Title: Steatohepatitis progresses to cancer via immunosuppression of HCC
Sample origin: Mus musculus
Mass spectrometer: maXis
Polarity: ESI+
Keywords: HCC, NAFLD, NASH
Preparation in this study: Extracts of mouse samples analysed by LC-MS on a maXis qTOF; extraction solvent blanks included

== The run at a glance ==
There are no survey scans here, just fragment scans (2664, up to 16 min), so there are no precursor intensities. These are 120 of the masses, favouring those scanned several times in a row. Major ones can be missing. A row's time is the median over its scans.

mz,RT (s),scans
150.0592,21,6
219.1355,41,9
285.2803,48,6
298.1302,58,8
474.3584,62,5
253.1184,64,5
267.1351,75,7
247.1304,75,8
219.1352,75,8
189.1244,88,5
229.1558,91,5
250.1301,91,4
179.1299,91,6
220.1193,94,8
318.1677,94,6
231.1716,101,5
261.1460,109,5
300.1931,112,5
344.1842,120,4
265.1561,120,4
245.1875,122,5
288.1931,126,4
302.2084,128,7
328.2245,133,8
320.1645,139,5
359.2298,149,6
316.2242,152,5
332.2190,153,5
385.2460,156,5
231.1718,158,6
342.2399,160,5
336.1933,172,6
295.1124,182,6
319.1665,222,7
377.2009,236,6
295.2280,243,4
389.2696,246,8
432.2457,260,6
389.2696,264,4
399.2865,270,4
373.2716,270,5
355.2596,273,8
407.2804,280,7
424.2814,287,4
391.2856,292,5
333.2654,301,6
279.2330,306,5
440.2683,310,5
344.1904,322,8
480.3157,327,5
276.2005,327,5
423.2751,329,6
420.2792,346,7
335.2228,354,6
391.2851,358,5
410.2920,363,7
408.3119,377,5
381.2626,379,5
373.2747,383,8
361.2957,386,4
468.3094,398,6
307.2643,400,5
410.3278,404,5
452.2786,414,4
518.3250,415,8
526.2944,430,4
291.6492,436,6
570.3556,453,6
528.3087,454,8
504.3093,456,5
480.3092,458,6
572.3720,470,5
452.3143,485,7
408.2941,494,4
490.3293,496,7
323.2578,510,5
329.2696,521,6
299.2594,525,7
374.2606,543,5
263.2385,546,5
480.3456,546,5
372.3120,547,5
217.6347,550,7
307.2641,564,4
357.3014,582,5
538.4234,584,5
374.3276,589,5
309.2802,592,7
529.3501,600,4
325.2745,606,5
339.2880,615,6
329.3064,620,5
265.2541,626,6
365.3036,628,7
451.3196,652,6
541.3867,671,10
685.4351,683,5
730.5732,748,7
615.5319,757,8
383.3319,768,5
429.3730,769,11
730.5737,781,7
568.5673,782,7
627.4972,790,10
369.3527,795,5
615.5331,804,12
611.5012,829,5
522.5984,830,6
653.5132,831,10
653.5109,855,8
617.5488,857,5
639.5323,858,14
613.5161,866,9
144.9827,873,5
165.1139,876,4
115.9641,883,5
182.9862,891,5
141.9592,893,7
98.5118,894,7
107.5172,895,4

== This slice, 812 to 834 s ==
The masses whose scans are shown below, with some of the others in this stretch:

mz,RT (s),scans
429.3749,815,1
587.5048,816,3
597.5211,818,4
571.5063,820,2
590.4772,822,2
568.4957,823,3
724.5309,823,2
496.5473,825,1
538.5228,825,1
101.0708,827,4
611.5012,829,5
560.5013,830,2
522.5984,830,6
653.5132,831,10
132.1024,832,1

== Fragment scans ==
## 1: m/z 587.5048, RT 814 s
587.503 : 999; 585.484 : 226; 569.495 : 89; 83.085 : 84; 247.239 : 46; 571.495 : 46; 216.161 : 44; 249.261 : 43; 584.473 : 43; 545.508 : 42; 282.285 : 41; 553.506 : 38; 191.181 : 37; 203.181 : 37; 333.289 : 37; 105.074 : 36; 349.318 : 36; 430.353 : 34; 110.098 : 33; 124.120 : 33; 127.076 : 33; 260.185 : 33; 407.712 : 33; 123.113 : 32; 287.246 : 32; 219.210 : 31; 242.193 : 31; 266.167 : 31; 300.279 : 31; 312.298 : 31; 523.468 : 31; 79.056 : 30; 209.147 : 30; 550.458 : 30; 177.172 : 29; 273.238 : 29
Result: Ion formula probably C38H67O4+.

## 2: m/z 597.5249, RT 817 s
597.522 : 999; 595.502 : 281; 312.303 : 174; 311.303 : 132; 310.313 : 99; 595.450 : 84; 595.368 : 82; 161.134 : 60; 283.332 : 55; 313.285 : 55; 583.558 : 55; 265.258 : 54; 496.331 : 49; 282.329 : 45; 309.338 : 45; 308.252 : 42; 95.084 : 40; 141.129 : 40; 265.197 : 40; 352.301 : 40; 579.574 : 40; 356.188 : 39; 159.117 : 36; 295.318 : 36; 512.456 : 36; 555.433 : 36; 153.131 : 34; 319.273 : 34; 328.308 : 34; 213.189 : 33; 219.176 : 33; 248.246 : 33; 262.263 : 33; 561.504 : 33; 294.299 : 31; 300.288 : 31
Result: Precursor loses 2 H2O to 561.504. Small ions: 161.134 C12H17+. Formula: undetermined. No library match.

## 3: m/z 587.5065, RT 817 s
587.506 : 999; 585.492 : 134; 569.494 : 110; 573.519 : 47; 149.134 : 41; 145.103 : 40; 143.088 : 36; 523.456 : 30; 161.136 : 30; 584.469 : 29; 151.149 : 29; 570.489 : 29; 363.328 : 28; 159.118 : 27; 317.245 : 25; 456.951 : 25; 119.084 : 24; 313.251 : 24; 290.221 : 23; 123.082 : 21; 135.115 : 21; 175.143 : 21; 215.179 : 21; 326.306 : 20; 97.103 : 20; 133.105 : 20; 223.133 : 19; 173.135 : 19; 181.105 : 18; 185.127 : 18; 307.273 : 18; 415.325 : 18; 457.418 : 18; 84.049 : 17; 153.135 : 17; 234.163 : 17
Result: Ion formula probably C38H67O4+.

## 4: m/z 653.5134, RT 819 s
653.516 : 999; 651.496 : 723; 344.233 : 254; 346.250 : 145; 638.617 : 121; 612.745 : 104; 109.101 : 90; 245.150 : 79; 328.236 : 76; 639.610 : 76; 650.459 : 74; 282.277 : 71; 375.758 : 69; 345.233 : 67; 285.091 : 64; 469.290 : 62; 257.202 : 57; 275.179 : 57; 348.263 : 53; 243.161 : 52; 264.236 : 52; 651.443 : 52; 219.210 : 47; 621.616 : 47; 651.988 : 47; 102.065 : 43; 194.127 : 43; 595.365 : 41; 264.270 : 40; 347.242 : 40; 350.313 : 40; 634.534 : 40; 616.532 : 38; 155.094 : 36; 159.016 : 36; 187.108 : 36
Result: Ion formula probably C40H70NaO5+. This ion alone may not settle the call.

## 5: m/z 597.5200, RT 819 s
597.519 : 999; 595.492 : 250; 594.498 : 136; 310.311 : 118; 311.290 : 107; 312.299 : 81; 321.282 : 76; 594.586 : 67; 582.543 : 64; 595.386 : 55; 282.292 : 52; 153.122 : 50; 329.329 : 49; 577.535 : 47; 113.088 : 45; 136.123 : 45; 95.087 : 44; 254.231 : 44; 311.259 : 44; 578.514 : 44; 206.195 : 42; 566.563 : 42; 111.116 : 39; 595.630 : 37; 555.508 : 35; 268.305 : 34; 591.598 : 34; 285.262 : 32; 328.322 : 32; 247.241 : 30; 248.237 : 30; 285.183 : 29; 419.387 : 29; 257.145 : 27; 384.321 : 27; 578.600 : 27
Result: Precursor loses C2H2O to 555.508. Small ions: 111.116 C8H15+, 95.087 C7H11+. Formula: undetermined. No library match.

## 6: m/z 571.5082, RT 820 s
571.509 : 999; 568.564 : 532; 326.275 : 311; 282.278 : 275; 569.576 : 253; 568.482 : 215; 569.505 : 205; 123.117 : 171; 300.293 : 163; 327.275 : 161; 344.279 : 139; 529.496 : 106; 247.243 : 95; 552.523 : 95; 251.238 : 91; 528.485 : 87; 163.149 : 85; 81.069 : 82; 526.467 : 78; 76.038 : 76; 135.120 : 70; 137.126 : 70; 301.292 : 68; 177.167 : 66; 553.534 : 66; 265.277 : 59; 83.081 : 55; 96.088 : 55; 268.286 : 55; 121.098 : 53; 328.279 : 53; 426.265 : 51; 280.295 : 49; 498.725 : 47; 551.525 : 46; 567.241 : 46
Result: Precursor loses C2H2O to 529.496. Small ions: 163.149 C12H19+, 123.117 C9H15+. Formula: undetermined. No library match.

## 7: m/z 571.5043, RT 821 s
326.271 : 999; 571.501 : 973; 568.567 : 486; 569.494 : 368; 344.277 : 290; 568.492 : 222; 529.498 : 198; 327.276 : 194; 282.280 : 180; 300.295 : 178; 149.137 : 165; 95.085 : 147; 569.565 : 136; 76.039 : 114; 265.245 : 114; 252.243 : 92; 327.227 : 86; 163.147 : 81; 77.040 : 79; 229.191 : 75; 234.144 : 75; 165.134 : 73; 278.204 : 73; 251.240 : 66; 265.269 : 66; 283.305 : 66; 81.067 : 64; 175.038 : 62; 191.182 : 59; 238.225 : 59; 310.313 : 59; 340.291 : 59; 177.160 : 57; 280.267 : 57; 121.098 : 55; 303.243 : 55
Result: Small ions: 77.040 C6H5+, 76.039 C2H6NO2+. Formula: undetermined. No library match.

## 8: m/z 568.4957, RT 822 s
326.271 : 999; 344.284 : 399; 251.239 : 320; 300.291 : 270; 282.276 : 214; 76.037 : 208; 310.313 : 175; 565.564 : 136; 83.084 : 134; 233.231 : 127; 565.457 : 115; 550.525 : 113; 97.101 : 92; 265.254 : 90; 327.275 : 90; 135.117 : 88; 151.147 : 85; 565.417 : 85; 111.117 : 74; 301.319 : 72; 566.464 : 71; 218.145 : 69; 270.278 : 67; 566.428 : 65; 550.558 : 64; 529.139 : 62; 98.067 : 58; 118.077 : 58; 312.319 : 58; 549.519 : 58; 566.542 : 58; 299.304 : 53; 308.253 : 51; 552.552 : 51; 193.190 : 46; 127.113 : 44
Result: Ion C34H66NO5+, likely [M+H]+ of C34H65NO5; structure open. Estimated probability 0.75. Class: Carboxylic acids and derivatives.
Candidates for C34H65NO5 [M+H]+, with the chance of each: 2-(9-undecanoyloxyhenicosanoylamino)acetic acid, CCCCCCCCCCCCC(CCCCCCCC(=O)NCC(=O)O)OC(=O)CCCCCCCCCC 6%; 2-(7-icosanoyloxydodecanoylamino)acetic acid, CCCCCCCCCCCCCCCCCCCC(=O)OC(CCCCC)CCCCCC(=O)NCC(=O)O 6%; 2-(8-hexadecanoyloxyhexadecanoylamino)acetic acid, CCCCCCCCCCCCCCCC(=O)OC(CCCCCCCC)CCCCCCC(=O)NCC(=O)O 6%; CC(C)CCCCCCCCCCCC(=O)OC(CCCCCCCCCCCC(C)C)CC(=O)NCC(=O)O 6%; 2-(9-tridecanoyloxynonadecanoylamino)acetic acid, CCCCCCCCCCCCC(=O)OC(CCCCCCCCCC)CCCCCCCC(=O)NCC(=O)O 5%; something else 71%
Annotated peaks: m/z 326.271 C19H36NO3+; m/z 310.313 C20H40NO+; m/z 300.291 C18H38NO2+; m/z 270.278 C17H36NO+; m/z 265.254 C18H33O+; m/z 251.239 C17H31O+; m/z 135.117 C10H15+; m/z 127.113 C8H15O+; m/z 111.117 C8H15+; m/z 97.101 C7H13+

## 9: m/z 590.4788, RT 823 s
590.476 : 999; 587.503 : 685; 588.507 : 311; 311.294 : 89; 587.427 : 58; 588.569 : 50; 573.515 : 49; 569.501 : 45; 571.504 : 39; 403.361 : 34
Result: Appears at about the same time as scan 8, and together they fit one molecule, C34H65NO5, as [M+H]+ there and [M+Na]+ here. That would make the ion C34H65NNaO5+.

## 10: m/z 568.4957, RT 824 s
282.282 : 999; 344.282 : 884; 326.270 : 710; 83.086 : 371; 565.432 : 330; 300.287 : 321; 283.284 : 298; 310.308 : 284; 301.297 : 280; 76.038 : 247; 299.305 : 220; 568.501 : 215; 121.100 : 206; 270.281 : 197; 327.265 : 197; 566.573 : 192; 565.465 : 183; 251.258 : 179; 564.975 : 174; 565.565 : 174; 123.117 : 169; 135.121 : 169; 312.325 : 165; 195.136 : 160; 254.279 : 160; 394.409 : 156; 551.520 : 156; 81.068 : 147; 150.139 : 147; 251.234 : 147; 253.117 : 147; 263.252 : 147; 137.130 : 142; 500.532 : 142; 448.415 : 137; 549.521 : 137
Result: Ion formula probably C34H66NO5+.

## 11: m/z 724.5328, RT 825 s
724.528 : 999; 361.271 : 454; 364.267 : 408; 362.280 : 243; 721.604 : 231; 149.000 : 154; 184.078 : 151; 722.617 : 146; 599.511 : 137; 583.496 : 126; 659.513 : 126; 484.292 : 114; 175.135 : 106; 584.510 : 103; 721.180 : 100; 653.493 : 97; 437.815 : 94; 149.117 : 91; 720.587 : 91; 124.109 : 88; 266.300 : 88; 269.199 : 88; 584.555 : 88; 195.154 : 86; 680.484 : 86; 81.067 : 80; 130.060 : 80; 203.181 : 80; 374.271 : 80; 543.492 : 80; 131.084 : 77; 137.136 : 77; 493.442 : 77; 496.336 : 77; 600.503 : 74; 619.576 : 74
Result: The ion is C41H75NO7P+. This scan alone may not settle the call.

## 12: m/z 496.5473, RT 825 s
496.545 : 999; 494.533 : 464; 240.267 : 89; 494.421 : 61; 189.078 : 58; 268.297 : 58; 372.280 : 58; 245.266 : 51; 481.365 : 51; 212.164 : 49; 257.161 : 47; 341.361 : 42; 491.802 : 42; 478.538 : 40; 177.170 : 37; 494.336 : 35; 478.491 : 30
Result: Ion formula probably C33H70NO+.

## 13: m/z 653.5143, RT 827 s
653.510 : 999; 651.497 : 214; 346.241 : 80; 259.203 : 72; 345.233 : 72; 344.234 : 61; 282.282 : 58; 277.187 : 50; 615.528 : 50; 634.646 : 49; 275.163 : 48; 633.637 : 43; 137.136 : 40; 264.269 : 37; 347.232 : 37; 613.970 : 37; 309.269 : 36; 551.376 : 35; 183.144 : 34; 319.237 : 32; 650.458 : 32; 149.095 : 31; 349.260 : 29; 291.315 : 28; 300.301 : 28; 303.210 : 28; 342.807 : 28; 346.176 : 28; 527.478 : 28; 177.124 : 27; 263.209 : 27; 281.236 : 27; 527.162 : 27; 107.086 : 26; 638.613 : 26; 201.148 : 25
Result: Ion formula probably C40H70NaO5+. This ion alone may not settle the call.

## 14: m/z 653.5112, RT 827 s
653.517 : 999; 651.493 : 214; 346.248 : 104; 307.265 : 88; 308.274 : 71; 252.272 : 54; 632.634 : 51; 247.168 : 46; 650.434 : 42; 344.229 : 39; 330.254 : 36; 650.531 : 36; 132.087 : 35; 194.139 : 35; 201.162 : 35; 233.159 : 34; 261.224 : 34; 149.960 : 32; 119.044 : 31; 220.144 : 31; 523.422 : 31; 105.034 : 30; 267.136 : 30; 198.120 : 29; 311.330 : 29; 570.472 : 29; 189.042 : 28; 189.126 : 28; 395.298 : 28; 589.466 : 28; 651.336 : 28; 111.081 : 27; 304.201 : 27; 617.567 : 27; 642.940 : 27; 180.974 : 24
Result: Candidate ion formulas, none certain: C37H69N2O7+, score 0.15. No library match.

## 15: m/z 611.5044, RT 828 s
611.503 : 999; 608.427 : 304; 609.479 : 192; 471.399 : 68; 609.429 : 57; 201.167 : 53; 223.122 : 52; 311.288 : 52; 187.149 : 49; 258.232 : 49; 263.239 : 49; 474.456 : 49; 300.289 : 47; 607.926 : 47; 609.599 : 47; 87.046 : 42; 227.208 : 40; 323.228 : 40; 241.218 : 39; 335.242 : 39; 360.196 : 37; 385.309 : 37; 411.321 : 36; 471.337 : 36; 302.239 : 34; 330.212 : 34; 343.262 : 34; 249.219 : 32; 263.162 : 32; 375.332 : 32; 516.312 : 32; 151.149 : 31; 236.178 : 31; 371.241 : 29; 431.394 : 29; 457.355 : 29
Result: Small ions: 151.149 C11H19+, 87.046 C4H7O2+. Formula: undetermined. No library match.

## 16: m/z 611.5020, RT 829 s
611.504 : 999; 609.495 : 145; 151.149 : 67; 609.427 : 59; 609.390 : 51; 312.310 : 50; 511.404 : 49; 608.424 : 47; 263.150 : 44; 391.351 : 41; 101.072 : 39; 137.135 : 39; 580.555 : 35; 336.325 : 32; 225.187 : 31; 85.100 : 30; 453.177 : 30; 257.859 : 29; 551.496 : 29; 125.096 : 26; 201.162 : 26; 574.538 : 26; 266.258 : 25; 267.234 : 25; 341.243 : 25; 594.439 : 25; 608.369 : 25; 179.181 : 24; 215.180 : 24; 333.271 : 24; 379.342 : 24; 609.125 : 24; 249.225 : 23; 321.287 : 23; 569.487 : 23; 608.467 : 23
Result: Small ions: 151.149 C11H19+, 101.072 C4H9N2O+, 85.100 C6H13+. Formula: undetermined. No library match.

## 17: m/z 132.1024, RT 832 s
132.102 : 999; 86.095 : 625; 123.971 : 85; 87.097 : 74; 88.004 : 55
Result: Ion C6H14NO2+, likely [M+H]+ of C6H13NO2; structure open. Estimated probability 0.98. Class: Carboxylic acids and derivatives.
Candidates for C6H13NO2 [M+H]+, with the chance of each: Leucine, CC(C)CC(N)C(=O)O 30%; something else 70%
Annotated peaks: m/z 132.102 C6H14NO2+ (precursor); m/z 86.095 C5H12N+

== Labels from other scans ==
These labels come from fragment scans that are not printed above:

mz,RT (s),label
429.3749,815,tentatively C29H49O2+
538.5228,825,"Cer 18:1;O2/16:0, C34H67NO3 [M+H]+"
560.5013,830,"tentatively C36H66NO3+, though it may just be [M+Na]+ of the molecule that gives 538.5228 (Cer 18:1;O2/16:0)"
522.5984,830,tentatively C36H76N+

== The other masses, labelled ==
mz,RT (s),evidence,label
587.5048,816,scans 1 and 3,tentatively C38H67O4+
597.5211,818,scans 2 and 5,no label
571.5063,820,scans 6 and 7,no label
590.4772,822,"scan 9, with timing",probably [M+Na]+ of the molecule that gives 568.4957 (C34H65NO5)
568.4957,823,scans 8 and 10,probably C34H65NO5 [M+H]+
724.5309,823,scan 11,probably C41H75NO7P+
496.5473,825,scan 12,tentatively C33H70NO+
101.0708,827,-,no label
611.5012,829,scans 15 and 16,no label
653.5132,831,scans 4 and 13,tentatively C40H70NaO5+
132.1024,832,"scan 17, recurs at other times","probably C6H13NO2 [M+H]+ (perhaps background, or a peak's tail)"

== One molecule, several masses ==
- At 823 s, 2 masses probably come from one molecule, C34H65NO5: 568.4957 [M+H]+ and 590.4772 [M+Na]+.